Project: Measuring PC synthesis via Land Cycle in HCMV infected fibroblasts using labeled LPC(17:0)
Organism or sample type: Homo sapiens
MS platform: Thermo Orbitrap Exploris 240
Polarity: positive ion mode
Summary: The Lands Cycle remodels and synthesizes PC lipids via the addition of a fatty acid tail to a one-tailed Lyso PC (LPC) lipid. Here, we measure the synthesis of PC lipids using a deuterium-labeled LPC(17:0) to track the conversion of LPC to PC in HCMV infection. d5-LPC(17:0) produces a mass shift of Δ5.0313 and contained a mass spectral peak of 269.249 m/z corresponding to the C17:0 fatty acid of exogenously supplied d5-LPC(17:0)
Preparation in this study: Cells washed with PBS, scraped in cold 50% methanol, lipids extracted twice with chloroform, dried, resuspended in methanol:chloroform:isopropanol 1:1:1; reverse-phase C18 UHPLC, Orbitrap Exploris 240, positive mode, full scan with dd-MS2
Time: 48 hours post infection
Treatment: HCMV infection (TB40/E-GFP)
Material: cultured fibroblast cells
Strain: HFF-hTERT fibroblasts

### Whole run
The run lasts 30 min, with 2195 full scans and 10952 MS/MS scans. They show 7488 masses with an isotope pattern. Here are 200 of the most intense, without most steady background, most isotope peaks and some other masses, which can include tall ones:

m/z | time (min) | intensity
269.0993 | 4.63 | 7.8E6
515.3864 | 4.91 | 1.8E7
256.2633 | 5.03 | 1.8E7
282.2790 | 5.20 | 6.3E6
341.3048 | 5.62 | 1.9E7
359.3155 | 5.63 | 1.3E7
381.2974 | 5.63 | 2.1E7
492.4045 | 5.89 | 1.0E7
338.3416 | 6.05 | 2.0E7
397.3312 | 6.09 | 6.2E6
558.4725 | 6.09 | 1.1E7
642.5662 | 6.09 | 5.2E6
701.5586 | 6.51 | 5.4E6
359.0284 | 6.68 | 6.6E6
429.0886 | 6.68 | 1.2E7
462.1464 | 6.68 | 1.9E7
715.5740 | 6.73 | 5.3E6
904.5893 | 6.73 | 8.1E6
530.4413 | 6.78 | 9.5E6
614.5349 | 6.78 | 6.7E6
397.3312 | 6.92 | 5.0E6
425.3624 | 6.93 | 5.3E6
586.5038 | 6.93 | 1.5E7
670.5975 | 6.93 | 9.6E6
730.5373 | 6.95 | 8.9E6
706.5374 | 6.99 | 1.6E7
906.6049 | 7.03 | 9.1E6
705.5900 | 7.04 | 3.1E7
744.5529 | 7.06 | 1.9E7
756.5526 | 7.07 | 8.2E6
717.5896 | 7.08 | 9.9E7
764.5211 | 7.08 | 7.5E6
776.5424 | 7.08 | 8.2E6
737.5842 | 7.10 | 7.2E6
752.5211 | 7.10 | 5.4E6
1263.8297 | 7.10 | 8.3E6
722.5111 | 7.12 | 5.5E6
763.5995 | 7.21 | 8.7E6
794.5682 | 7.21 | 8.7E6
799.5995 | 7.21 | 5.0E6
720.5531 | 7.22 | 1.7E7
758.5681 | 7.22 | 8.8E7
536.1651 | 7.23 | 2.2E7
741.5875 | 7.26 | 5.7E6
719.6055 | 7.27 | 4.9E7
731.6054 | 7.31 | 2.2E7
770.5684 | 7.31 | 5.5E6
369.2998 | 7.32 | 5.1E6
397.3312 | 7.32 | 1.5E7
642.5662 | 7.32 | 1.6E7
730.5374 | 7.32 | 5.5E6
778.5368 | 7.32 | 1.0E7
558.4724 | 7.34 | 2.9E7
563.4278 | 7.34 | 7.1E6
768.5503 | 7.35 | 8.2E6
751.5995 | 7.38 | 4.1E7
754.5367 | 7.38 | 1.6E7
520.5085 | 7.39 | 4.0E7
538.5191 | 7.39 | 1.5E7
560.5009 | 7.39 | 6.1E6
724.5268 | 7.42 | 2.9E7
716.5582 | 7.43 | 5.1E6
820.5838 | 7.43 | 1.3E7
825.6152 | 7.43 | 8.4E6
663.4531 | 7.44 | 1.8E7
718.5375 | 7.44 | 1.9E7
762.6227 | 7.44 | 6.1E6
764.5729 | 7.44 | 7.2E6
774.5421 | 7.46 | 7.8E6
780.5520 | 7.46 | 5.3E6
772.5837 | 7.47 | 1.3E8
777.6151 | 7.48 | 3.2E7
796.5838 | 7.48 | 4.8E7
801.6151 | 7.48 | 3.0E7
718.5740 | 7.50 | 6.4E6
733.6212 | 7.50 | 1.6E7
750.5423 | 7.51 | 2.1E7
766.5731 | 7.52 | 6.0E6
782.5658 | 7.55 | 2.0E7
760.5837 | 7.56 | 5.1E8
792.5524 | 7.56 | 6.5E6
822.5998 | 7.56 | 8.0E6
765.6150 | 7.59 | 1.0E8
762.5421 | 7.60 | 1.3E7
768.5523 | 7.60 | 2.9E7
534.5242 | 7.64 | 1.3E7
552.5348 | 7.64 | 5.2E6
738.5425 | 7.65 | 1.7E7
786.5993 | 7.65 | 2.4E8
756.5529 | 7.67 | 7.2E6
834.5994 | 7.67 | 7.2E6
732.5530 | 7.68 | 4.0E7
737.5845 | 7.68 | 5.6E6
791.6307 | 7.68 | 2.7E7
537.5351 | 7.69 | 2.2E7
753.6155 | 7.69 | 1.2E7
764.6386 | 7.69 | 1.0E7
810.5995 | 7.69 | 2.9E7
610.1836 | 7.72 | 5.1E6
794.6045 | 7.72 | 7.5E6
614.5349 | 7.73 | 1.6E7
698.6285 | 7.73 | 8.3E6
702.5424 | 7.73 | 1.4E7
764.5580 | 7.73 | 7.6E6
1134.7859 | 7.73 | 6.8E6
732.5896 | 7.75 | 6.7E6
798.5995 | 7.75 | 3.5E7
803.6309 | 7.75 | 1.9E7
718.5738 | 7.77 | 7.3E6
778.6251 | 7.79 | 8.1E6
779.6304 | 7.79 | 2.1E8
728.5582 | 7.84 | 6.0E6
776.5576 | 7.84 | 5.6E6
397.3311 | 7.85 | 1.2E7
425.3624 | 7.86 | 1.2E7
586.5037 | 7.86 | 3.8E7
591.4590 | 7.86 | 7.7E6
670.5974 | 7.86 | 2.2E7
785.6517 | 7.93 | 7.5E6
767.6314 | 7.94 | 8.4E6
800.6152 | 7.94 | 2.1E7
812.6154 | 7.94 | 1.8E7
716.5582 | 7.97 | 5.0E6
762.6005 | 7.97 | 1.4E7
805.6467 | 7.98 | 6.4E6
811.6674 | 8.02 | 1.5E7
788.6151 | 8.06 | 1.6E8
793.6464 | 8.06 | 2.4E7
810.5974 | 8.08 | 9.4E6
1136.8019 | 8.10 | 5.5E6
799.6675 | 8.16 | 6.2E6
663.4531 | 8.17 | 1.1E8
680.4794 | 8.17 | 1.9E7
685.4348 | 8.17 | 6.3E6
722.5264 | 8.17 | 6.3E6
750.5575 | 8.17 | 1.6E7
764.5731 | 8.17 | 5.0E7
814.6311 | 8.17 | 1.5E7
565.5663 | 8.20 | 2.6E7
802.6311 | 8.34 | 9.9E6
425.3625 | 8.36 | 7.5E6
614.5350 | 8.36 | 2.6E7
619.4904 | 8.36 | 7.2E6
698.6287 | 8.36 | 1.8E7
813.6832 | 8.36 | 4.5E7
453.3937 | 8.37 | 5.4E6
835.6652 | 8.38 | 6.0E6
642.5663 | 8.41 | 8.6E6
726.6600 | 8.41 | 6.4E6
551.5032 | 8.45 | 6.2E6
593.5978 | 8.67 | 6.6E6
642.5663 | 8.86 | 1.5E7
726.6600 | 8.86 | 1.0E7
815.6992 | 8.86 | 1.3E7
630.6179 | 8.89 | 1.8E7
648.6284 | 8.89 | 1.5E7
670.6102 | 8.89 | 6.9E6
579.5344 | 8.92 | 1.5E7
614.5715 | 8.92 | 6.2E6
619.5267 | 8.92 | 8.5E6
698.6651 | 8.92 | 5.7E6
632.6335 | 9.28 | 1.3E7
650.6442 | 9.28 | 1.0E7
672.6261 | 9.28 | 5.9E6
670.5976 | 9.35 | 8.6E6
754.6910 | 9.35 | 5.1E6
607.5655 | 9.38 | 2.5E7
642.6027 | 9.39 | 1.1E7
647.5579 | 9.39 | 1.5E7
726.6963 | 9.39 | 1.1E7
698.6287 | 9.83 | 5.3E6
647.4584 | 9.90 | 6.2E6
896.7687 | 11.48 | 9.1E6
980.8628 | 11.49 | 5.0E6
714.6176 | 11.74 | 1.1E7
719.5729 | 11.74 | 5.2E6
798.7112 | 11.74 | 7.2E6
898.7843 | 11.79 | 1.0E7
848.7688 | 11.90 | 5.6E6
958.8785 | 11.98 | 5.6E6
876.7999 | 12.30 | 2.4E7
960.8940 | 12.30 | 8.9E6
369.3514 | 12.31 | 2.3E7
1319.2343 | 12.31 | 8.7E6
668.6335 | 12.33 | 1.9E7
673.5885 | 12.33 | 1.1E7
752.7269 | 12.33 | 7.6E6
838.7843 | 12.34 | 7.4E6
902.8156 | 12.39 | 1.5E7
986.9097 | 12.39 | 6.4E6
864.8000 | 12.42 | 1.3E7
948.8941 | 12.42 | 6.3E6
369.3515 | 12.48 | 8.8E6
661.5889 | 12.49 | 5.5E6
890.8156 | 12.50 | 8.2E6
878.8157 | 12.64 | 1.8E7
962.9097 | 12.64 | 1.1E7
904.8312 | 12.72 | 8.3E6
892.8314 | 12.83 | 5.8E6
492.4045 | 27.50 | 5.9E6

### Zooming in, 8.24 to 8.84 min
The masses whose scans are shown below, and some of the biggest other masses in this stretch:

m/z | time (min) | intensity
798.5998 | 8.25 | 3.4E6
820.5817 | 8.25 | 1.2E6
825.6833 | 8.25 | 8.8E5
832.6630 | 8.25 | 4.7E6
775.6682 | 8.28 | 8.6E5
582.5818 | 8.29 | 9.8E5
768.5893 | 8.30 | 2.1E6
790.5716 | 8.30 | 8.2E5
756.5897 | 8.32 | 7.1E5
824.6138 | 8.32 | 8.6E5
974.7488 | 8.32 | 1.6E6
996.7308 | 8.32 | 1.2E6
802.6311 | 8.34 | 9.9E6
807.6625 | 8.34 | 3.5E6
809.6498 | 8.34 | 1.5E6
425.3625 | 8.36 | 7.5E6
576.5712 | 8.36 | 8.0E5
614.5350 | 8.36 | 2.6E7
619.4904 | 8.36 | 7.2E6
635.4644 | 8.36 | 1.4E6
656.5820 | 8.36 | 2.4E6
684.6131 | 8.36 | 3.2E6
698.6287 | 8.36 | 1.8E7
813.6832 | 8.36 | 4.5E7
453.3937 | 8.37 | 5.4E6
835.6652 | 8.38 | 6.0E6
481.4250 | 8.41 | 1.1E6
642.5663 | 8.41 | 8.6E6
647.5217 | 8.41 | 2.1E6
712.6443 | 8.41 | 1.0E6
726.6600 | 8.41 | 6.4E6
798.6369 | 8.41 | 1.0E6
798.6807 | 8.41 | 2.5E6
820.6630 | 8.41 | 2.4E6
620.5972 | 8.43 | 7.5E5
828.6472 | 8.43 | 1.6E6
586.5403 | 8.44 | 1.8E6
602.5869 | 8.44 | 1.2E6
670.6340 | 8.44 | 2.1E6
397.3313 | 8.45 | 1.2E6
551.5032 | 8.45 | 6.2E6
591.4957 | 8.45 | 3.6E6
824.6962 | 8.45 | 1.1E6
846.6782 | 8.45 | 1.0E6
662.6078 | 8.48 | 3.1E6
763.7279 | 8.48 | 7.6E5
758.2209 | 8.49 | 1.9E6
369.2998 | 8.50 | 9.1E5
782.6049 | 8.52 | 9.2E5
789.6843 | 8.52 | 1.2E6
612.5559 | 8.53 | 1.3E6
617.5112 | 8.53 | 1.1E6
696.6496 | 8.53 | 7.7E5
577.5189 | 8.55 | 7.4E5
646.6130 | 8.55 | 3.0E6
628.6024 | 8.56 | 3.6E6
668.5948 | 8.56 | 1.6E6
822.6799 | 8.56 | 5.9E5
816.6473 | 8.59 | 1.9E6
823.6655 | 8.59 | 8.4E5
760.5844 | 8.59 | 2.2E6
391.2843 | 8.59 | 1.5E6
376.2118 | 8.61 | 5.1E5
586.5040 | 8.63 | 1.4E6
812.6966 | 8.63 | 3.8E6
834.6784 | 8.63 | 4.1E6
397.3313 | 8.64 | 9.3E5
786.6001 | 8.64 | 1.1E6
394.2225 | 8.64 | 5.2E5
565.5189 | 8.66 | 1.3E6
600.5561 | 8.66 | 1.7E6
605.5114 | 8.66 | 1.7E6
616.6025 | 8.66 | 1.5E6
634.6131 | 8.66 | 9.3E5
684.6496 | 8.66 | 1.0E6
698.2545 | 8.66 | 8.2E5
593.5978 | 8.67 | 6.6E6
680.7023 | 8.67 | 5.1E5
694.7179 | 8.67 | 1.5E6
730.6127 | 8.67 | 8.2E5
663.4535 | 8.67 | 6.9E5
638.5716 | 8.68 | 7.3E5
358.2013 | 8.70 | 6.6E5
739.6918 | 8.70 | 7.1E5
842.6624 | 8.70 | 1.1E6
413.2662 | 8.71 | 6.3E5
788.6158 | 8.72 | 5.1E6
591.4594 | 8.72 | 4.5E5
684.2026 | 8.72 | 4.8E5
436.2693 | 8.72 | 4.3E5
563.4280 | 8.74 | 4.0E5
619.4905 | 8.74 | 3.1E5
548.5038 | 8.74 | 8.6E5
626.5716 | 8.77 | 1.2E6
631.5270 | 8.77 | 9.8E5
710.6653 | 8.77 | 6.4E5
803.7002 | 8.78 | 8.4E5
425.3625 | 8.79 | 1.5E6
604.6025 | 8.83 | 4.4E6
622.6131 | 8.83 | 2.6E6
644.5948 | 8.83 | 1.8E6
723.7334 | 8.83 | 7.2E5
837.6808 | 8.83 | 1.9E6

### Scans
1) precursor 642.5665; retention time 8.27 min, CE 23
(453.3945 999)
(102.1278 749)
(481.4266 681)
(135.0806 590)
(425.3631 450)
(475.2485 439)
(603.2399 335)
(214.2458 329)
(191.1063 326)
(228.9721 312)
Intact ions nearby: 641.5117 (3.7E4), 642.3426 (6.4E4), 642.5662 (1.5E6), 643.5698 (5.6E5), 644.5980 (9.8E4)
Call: Tentative composition C38H76NO6+. Likely class: Glycerolipids.
Peak formulas, by exact mass:
m/z 481.4266 C30H57O4+
m/z 453.3945 C28H53O4+
m/z 425.3631 C26H49O4+
m/z 191.1063 C12H15O2+
m/z 135.0806 C9H11O+

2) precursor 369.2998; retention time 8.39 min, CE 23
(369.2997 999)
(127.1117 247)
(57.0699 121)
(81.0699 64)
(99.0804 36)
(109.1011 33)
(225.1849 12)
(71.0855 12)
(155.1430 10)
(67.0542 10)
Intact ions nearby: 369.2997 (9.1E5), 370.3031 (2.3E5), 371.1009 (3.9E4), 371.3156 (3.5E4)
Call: Composition C22H41O4+; not identified further. Likely class: Fatty Acyls.
Peak formulas, by exact mass:
m/z 369.2997 precursor
m/z 225.1849 C14H25O2+
m/z 155.1430 C10H19O+
m/z 127.1117 C8H15O+
m/z 109.1011 C8H13+
m/z 99.0804 C6H11O+
m/z 81.0699 C6H9+
m/z 71.0855 C5H11+
m/z 57.0699 C4H9+

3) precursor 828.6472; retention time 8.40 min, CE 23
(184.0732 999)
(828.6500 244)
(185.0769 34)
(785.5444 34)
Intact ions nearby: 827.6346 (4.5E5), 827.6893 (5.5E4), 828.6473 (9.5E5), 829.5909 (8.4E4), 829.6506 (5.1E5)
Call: Composition C47H91NO8P+; not identified further. Likely class: Glycerophospholipids.
Peak formulas, by exact mass:
m/z 828.6500 precursor
m/z 184.0732 C5H15NO4P+

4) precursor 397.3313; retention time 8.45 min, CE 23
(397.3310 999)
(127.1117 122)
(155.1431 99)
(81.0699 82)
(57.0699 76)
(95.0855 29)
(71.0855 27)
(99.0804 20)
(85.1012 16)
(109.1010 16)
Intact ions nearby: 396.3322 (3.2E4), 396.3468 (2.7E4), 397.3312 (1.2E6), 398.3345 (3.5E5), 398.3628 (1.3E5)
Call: Composition C24H45O4+; not identified further. Likely class: Fatty Acyls. May be an in-source fragment.
Peak formulas, by exact mass:
m/z 397.3310 precursor
m/z 155.1431 C10H19O+
m/z 127.1117 C8H15O+
m/z 109.1010 C8H13+
m/z 99.0804 C6H11O+
m/z 95.0855 C7H11+
m/z 85.1012 C6H13+
m/z 81.0699 C6H9+
m/z 71.0855 C5H11+
m/z 57.0699 C4H9+

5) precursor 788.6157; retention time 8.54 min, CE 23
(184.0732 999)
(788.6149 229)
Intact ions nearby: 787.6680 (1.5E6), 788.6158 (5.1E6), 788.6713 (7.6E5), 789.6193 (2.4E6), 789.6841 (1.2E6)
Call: Likely formula C44H86NO8P ([M+H]+, ion C44H87NO8P+). Likely class: Glycerophospholipids.
Peak formulas, by exact mass:
m/z 788.6149 precursor
m/z 184.0732 C5H15NO4P+

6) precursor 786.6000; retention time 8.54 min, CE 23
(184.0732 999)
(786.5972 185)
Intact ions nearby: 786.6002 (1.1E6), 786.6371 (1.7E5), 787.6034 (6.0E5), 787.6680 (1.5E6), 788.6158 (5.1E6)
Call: Composition C44H85NO8P+; not identified further. Likely class: Glycerophospholipids.
Peak formulas, by exact mass:
m/z 786.5972 precursor
m/z 184.0732 C5H15NO4P+

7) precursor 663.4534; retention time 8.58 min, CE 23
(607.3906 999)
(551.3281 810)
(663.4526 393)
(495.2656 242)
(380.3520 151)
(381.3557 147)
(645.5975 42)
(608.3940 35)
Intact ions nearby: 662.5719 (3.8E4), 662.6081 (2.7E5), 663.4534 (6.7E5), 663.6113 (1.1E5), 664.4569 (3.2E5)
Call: [M+H]+ of C42H63O4P, probably Tris(2,4-di-tert-butylphenyl)phosphate, CC(C)(C)c1ccc(OP(=O)(Oc2ccc(C(C)(C)C)cc2C(C)(C)C)Oc2ccc(C(C)(C)C)cc2C(C)(C)C)c(C(C)(C)C)c1.
Structure candidates for C42H63O4P [M+H]+, most likely first:
Tris(2,4-di-tert-butylphenyl)phosphate, CC(C)(C)c1ccc(OP(=O)(Oc2ccc(C(C)(C)C)cc2C(C)(C)C)Oc2ccc(C(C)(C)C)cc2C(C)(C)C)c(C(C)(C)C)c1, p=0.78
something else, p=0.22
Peak formulas, by exact mass:
m/z 663.4526 precursor
m/z 607.3906 C38H56O4P+ loss of C4H8
m/z 551.3281 C34H48O4P+
m/z 495.2656 C30H40O4P+

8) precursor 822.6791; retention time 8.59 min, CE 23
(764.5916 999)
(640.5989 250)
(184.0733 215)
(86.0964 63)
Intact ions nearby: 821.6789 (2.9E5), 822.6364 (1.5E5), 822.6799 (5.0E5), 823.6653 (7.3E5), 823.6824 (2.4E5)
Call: Composition C49H92NO8+; not identified further. A better scan would help confirm this. Much of the strong signal is not assigned to this ion.

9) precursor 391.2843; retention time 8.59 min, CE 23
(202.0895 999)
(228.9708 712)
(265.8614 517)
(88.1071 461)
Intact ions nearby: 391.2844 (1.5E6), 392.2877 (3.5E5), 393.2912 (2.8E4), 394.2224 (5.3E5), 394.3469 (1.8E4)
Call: Tentative composition C24H39O4+. This ion alone may not settle the call. Much of the strong signal is not assigned to this ion.

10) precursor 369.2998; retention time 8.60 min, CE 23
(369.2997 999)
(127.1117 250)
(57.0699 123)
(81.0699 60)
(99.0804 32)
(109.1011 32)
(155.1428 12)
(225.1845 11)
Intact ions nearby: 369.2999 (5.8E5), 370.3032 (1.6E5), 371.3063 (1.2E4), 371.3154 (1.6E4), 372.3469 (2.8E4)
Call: Composition C22H41O4+; not identified further. May be an in-source fragment.
Peak formulas, by exact mass:
m/z 369.2997 precursor
m/z 225.1845 C14H25O2+
m/z 155.1428 C10H19O+
m/z 127.1117 C8H15O+
m/z 109.1011 C8H13+
m/z 99.0804 C6H11O+
m/z 81.0699 C6H9+
m/z 57.0699 C4H9+

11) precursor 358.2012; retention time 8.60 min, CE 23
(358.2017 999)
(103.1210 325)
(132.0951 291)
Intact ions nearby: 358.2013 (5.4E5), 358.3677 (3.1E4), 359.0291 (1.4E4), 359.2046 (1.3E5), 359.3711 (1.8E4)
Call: Tentative composition C21H28NO4+. A better scan would help confirm this.

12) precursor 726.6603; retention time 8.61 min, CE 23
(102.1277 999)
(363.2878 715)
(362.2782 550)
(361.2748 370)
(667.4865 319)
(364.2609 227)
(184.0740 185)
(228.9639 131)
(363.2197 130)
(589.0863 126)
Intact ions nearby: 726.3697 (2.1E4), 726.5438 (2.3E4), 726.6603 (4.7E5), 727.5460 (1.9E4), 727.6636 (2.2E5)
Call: Tentative composition C44H88NO6+.

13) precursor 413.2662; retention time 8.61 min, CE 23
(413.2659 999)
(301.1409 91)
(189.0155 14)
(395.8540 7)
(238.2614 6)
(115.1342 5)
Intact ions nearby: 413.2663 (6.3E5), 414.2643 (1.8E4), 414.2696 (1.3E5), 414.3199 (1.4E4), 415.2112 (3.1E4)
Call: Tentatively Diisooctyl phthalate, CC(C)CCCCCOC(=O)c1ccccc1C(=O)OCCCCCC(C)C or a related isomer (C24H38O4, [M+Na]+). Likely class: Benzene and substituted derivatives.
Peak formulas, by exact mass:
m/z 413.2659 precursor
m/z 301.1409 C16H22NaO4+
m/z 189.0155 C8H6NaO4+

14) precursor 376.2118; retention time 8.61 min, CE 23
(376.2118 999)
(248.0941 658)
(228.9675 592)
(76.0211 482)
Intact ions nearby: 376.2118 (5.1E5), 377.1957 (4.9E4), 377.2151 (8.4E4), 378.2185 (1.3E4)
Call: Tentative composition C21H30NO5+. This ion alone may not settle the call.

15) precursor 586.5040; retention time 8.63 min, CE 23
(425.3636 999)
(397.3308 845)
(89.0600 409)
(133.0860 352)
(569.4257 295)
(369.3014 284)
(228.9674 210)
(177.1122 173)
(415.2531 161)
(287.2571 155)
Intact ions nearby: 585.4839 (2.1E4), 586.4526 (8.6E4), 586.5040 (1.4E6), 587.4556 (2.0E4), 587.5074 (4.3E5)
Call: Tentative composition C34H68NO6+.
Peak formulas, by exact mass:
m/z 425.3636 C26H49O4+
m/z 397.3308 C24H45O4+
m/z 287.2571 C17H35O3+

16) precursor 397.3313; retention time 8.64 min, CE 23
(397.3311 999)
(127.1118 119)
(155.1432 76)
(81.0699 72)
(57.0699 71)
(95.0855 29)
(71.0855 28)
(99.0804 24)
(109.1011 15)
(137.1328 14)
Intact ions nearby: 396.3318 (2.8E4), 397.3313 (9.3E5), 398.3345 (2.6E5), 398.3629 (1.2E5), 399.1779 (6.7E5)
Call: Composition C24H45O4+; not identified further. May be an in-source fragment.
Peak formulas, by exact mass:
m/z 397.3311 precursor
m/z 155.1432 C10H19O+
m/z 137.1328 C10H17+
m/z 127.1118 C8H15O+
m/z 109.1011 C8H13+
m/z 99.0804 C6H11O+
m/z 95.0855 C7H11+
m/z 81.0699 C6H9+
m/z 71.0855 C5H11+
m/z 57.0699 C4H9+

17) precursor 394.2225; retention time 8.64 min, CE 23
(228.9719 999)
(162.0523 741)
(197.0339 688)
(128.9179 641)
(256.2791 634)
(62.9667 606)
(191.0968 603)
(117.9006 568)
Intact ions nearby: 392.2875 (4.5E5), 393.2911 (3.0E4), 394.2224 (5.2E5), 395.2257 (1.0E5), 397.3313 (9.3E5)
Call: Tentative composition C21H32NO6+. A better scan would help confirm this. Much of the strong signal is not assigned to this ion.

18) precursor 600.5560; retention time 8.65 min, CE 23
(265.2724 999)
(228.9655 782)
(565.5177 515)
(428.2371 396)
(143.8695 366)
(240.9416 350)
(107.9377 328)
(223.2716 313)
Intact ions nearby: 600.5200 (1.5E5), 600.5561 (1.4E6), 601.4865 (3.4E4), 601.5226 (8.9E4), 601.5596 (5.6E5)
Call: Tentative composition C36H74NO5+. Much of the strong signal is not assigned to this ion.

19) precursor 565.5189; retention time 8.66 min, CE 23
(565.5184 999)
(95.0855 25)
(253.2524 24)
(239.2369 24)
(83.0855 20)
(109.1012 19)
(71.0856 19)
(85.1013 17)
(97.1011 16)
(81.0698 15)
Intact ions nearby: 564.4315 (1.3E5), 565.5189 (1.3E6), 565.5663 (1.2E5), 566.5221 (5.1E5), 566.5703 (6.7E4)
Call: Elutes with scan 18, whose fragments include this mass, so it may be a piece formed before the scan. Going by this scan only: Tentative composition C36H69O4+.
Peak formulas, by exact mass:
m/z 565.5184 precursor
m/z 253.2524 C17H33O+
m/z 239.2369 C16H31O+
m/z 109.1012 C8H13+
m/z 97.1011 C7H13+
m/z 95.0855 C7H11+
m/z 85.1013 C6H13+
m/z 83.0855 C6H11+
m/z 81.0698 C6H9+
m/z 71.0856 C5H11+

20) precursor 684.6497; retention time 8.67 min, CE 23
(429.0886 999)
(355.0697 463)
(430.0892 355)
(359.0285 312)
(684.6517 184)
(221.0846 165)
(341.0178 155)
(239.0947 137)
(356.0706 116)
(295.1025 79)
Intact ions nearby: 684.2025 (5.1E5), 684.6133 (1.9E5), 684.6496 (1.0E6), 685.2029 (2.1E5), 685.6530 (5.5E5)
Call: Tentative composition C42H86NO5+. This spectrum alone may not be enough to confirm it. Much of the strong signal is not assigned to this ion.

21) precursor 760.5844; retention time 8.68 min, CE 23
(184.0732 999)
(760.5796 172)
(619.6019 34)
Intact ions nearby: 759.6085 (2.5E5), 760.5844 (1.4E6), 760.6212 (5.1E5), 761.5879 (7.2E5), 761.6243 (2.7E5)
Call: Likely formula C42H82NO8P ([M+H]+, ion C42H83NO8P+). Likely class: Glycerophospholipids.
Peak formulas, by exact mass:
m/z 760.5796 precursor
m/z 184.0732 C5H15NO4P+

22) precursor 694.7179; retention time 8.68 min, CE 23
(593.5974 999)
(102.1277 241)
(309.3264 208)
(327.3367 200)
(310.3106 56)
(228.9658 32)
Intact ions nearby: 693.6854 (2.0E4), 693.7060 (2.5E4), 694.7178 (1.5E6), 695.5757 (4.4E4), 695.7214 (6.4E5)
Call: Candidate ion formulas, none certain: C44H92N3O2+ 0.66. Under C44H92N3O2+: fragments: 593.5974 C38H77N2O2+, 327.3367 C20H43N2O+, 310.3106 C20H40NO+, 309.3264 C20H41N2+, 102.1277 C6H16N+. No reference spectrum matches.

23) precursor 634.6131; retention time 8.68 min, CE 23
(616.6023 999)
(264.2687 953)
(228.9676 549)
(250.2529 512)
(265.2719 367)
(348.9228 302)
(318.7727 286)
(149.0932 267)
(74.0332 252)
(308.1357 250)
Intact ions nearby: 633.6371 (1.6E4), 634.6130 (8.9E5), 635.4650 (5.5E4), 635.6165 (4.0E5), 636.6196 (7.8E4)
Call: A weak lead: Cer 41:2;O2, C41H79NO3, [M+H]+. Much of the strong signal is not assigned to this ion.

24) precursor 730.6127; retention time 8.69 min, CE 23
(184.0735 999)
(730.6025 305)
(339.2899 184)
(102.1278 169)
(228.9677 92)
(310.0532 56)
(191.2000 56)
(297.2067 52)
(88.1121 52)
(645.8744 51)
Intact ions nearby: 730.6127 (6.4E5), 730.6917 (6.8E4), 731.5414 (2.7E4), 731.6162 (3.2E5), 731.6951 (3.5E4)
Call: Formula: undetermined. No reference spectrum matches.

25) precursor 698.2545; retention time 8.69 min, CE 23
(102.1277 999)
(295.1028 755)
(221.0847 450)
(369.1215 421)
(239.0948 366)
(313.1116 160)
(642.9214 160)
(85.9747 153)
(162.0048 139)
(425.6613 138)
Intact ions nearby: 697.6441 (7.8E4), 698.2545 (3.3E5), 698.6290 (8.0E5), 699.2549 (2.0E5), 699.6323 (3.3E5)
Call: Formula: undetermined. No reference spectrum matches. The spectrum may be mixed.

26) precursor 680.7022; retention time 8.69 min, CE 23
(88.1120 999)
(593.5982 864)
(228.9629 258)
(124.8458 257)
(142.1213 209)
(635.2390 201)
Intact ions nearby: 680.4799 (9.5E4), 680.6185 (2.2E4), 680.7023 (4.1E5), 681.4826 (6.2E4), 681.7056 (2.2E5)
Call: Candidate ion formulas, none certain: C43H90N3O2+ 0.20. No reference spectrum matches.

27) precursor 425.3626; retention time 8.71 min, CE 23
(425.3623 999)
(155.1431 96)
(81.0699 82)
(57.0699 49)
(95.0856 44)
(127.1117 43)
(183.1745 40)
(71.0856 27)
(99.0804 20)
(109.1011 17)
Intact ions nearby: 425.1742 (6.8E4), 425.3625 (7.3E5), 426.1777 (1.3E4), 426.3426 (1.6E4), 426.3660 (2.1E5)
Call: Composition C26H49O4+; not identified further.
Peak formulas, by exact mass:
m/z 425.3623 precursor
m/z 183.1745 C12H23O+
m/z 155.1431 C10H19O+
m/z 127.1117 C8H15O+
m/z 109.1011 C8H13+
m/z 99.0804 C6H11O+
m/z 95.0856 C7H11+
m/z 81.0699 C6H9+
m/z 71.0856 C5H11+
m/z 57.0699 C4H9+

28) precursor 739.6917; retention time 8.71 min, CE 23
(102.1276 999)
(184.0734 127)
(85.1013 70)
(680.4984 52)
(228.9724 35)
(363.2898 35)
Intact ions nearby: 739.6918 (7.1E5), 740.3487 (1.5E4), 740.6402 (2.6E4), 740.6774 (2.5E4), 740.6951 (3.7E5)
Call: Tentative composition C45H91N2O5+. This ion alone may not settle the call.
Peak formulas, by exact mass:
m/z 102.1276 C6H16N+
m/z 85.1013 C6H13+

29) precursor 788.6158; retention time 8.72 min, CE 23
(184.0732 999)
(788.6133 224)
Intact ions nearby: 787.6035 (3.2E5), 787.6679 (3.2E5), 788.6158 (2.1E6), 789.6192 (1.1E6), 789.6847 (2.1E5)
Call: [M+H]+ of PC 36:1, C44H86NO8P.
Peak formulas, by exact mass:
m/z 788.6133 precursor
m/z 184.0732 C5H15NO4P+

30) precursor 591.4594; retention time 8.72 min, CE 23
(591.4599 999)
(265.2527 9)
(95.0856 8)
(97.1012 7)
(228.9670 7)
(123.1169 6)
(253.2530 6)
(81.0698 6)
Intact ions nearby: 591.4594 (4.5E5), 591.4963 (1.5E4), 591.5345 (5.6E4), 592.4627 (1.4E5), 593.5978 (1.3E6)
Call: Tentative composition C34H64NaO6+.
Peak formulas, by exact mass:
m/z 591.4599 precursor
m/z 265.2527 C18H33O+
m/z 253.2530 C17H33O+
m/z 123.1169 C9H15+
m/z 97.1012 C7H13+
m/z 95.0856 C7H11+
m/z 81.0698 C6H9+

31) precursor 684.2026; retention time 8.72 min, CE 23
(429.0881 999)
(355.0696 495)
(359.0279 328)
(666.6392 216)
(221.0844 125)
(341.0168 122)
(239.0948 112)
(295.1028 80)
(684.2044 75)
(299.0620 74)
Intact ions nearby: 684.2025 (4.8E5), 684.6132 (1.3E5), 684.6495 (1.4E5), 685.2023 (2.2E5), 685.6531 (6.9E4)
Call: Likely siloxane background ion.

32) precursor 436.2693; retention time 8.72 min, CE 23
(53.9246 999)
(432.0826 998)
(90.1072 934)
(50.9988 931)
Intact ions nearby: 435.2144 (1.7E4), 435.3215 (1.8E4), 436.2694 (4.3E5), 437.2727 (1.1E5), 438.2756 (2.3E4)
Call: Tentative composition C24H38NO6+. A better scan would help confirm this. Much of the strong signal is not assigned to this ion.

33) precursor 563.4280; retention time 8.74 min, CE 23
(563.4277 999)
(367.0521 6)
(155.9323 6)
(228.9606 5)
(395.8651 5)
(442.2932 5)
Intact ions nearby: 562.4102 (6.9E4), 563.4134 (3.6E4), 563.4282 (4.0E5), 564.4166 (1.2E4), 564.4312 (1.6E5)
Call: Tentative composition C32H60NaO6+. A better scan would help confirm this.

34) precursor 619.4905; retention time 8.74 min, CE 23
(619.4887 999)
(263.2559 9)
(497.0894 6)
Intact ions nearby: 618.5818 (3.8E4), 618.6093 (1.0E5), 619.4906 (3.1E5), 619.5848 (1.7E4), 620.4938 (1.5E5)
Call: Composition C36H68NaO6+; not identified further. This ion alone may not settle the call.

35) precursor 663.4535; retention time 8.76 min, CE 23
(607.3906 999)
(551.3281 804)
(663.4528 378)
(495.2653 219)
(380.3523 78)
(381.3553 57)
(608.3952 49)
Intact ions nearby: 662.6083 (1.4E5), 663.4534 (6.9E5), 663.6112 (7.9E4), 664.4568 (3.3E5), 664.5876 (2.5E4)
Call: [M+H]+ of C42H63O4P, probably Tris(2,4-di-tert-butylphenyl)phosphate, CC(C)(C)c1ccc(OP(=O)(Oc2ccc(C(C)(C)C)cc2C(C)(C)C)Oc2ccc(C(C)(C)C)cc2C(C)(C)C)c(C(C)(C)C)c1. Likely class: Organic phosphoric acids and derivatives.
Structure candidates for C42H63O4P [M+H]+, most likely first:
Tris(2,4-di-tert-butylphenyl)phosphate, CC(C)(C)c1ccc(OP(=O)(Oc2ccc(C(C)(C)C)cc2C(C)(C)C)Oc2ccc(C(C)(C)C)cc2C(C)(C)C)c(C(C)(C)C)c1, p=0.78
something else, p=0.22
Peak formulas, by exact mass:
m/z 663.4528 precursor
m/z 607.3906 C38H56O4P+ loss of C4H8
m/z 551.3281 C34H48O4P+
m/z 495.2653 C30H40O4P+

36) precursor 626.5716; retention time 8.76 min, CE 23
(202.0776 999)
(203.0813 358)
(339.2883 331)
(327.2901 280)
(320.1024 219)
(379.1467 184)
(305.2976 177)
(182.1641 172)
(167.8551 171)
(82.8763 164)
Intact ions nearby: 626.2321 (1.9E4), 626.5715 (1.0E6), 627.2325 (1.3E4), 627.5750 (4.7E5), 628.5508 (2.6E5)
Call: Tentative composition C38H76NO5+.

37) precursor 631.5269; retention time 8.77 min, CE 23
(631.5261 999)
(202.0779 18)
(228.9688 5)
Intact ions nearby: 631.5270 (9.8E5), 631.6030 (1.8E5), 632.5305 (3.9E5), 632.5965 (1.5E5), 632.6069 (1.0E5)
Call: Composition C38H72NaO5+; not identified further. This ion alone may not settle the call.

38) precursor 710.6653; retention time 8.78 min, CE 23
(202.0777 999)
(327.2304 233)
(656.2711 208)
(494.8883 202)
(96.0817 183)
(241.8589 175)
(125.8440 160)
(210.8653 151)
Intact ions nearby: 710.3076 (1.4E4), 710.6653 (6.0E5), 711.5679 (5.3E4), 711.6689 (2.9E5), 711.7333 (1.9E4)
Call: Tentative composition C44H88NO5+.

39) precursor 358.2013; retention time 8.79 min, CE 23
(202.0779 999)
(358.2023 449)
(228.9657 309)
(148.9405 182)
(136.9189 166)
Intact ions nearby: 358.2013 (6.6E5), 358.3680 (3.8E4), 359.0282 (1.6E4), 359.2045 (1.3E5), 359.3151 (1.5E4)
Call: Tentative composition C21H28NO4+. A better scan would help confirm this.

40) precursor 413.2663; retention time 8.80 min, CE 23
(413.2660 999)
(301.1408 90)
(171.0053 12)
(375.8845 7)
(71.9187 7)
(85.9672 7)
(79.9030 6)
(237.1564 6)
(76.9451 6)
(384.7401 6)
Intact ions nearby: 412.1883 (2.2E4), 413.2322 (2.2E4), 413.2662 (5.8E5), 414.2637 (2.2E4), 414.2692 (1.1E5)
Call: Tentatively Dioctyl Phthalate, CCCCCCCCOC(=O)c1ccccc1C(=O)OCCCCCCCC or a related isomer (C24H38O4, [M+Na]+).
Peak formulas, by exact mass:
m/z 413.2660 precursor
m/z 301.1408 C16H22NaO4+

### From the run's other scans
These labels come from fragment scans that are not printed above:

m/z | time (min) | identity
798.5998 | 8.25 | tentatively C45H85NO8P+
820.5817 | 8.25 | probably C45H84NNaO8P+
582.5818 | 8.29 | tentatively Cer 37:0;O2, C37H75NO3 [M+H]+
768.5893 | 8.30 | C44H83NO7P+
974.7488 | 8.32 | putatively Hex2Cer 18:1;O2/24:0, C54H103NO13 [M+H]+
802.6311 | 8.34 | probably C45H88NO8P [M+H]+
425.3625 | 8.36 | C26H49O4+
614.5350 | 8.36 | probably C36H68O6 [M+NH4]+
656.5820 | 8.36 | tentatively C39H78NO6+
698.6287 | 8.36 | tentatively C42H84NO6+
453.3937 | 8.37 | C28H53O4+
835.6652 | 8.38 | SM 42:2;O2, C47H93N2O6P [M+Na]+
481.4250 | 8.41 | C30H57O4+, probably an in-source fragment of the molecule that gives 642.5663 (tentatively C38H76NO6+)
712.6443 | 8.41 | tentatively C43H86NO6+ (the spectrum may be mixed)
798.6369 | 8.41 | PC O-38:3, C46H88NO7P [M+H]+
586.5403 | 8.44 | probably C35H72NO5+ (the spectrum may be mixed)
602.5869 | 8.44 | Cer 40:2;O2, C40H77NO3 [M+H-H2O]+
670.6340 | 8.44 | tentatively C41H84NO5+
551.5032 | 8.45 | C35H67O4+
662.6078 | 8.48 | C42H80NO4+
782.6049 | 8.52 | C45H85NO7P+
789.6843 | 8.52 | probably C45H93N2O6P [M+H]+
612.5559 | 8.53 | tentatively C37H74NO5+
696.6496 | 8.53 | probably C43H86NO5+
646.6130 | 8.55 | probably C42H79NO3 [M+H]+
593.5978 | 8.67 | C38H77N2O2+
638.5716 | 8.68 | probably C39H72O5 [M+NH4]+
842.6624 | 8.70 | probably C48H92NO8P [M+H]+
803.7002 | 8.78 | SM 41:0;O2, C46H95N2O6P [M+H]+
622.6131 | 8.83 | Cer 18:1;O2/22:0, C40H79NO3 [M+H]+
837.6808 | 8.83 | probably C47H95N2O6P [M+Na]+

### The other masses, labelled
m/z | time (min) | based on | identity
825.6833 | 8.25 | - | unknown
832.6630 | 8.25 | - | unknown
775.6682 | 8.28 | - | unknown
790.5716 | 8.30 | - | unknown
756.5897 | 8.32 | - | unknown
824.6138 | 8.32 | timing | probably [M+Na]+ of the molecule that gives 802.6311 (C45H88NO8P)
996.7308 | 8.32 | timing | probably [M+Na]+ of the molecule that gives 974.7488 (putatively Hex2Cer 18:1;O2/24:0)
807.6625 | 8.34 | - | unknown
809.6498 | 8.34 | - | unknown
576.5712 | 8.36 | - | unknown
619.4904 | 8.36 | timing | probably [M+Na]+ of the molecule that gives 614.5350 (C36H68O6)
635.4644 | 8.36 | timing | probably [M+K]+ of the molecule that gives 614.5350 (C36H68O6)
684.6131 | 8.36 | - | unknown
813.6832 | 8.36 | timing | probably [M+H]+ of the molecule that gives 835.6652 (SM 42:2;O2)
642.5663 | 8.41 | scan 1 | tentatively C38H76NO6+
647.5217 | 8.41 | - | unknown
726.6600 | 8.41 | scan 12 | tentatively C44H88NO6+
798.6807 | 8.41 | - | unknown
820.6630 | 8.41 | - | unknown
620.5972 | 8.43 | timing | probably [M+H]+ of the molecule that gives 602.5869 (Cer 40:2;O2)
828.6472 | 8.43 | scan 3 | C47H91NO8P+
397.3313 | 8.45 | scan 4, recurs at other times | C24H45O4+ (perhaps background, or a peak's tail)
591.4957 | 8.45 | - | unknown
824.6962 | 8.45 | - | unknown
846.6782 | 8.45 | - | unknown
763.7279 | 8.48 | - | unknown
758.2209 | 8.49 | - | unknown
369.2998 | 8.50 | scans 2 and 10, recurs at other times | C22H41O4+ (perhaps background, or a peak's tail)
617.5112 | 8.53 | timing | probably [M+Na]+ of the molecule that gives 612.5559 (tentatively C37H70O5)
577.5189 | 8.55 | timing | probably [M+H-H2O]+ of the molecule that gives 612.5559 (tentatively C37H70O5)
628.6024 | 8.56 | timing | probably [M+H-H2O]+ of the molecule that gives 646.6130 (C42H79NO3)
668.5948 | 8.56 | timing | probably [M+Na]+ of the molecule that gives 646.6130 (C42H79NO3)
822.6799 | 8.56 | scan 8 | probably C49H92NO8+ (the spectrum may be mixed)
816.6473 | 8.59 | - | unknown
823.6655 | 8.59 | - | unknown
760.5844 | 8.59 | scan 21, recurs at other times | probably C42H82NO8P [M+H]+ (perhaps background, or a peak's tail)
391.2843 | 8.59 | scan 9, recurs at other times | tentatively C24H39O4+ (the spectrum may be mixed) (perhaps background, or a peak's tail)
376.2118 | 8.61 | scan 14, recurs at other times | tentatively C21H30NO5+ (perhaps background, or a peak's tail)
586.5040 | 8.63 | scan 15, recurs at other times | tentatively C34H68NO6+ (perhaps background, or a peak's tail)
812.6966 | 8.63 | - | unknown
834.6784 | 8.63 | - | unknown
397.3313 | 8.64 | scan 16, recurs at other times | C24H45O4+ (perhaps background, or a peak's tail)
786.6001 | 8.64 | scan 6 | C44H85NO8P+
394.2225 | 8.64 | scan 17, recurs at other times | tentatively C21H32NO6+ (the spectrum may be mixed) (perhaps background, or a peak's tail)
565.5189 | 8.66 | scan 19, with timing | C36H69O4+, probably an in-source fragment of the molecule that gives 600.5561 (tentatively C36H74NO5+)
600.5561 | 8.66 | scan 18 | tentatively C36H74NO5+ (the spectrum may be mixed)
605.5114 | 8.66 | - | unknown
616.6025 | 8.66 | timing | probably [M+H-H2O]+ of the molecule that gives 634.6131 (tentatively Cer 41:2;O2)
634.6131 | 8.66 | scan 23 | tentatively Cer 41:2;O2, C41H79NO3 [M+H]+ (the spectrum may be mixed)
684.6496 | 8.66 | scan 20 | tentatively C42H86NO5+ (the spectrum may be mixed)
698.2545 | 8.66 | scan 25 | unknown
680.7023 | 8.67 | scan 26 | unknown
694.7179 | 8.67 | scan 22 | unknown
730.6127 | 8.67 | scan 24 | unknown
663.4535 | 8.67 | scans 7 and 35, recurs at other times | likely Tris(2,4-di-tert-butylphenyl)phosphate, C42H63O4P [M+H]+, usually a lab contaminant (perhaps background, or a peak's tail)
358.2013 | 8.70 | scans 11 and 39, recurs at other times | tentatively C21H28NO4+ (perhaps background, or a peak's tail)
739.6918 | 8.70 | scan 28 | tentatively C45H91N2O5+
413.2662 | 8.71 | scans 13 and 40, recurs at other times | tentatively Diisooctyl phthalate or an isomer, C24H38O4 [M+Na]+, usually a lab contaminant (perhaps background, or a peak's tail)
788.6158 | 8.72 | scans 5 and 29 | PC 36:1, C44H86NO8P [M+H]+
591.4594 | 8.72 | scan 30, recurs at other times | tentatively C34H64NaO6+ (perhaps background, or a peak's tail)
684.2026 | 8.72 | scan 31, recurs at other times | probably a siloxane background ion (perhaps background, or a peak's tail)
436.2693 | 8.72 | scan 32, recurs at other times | tentatively C24H38NO6+ (the spectrum may be mixed) (perhaps background, or a peak's tail)
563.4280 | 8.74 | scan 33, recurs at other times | tentatively C32H60NaO6+ (perhaps background, or a peak's tail)
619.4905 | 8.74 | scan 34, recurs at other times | probably C36H68NaO6+ (perhaps background, or a peak's tail)
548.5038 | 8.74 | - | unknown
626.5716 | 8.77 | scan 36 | tentatively C38H76NO5+
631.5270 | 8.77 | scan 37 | probably C38H72NaO5+
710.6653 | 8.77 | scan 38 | tentatively C44H88NO5+
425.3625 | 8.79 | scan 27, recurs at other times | C26H49O4+ (perhaps background, or a peak's tail)
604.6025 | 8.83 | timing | probably [M+H-H2O]+ of the molecule that gives 622.6131 (Cer 18:1;O2/22:0)
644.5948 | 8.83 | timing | probably [M+Na]+ of the molecule that gives 622.6131 (Cer 18:1;O2/22:0)
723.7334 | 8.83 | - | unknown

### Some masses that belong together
- At 8.32 min, 2 masses probably come from one molecule, putatively Hex2Cer 18:1;O2/24:0 (C54H103NO13): 974.7488 [M+H]+ and 996.7308 [M+Na]+.
- At 8.34 min, 2 masses probably come from one molecule, C45H88NO8P: 802.6311 [M+H]+ and 824.6138 [M+Na]+.
- At 8.36 min, 3 masses probably come from one molecule, C36H68O6: 614.5350 [M+NH4]+, 619.4904 [M+Na]+ and 635.4644 [M+K]+.
- At 8.38 min, 2 masses probably come from one molecule, SM 42:2;O2 (C47H93N2O6P): 835.6652 [M+Na]+ and 813.6832 [M+H]+.
- At 8.44 min, 2 masses probably come from one molecule, Cer 40:2;O2 (C40H77NO3): 602.5869 [M+H-H2O]+ and 620.5972 [M+H]+.
- At 8.53 min, 3 masses probably come from one molecule, C37H70O5: 612.5559 [M+NH4]+, 617.5112 [M+Na]+ and 577.5189 [M+H-H2O]+.
- At 8.55 min, 3 masses probably come from one molecule, C42H79NO3: 646.6130 [M+H]+, 668.5948 [M+Na]+ and 628.6024 [M+H-H2O]+.
- At 8.66 min, 2 masses probably come from one molecule, tentatively Cer 41:2;O2 (C41H79NO3): 634.6131 [M+H]+ and 616.6025 [M+H-H2O]+.
- At 8.83 min, 3 masses probably come from one molecule, Cer 18:1;O2/22:0 (C40H79NO3): 622.6131 [M+H]+, 644.5948 [M+Na]+ and 604.6025 [M+H-H2O]+.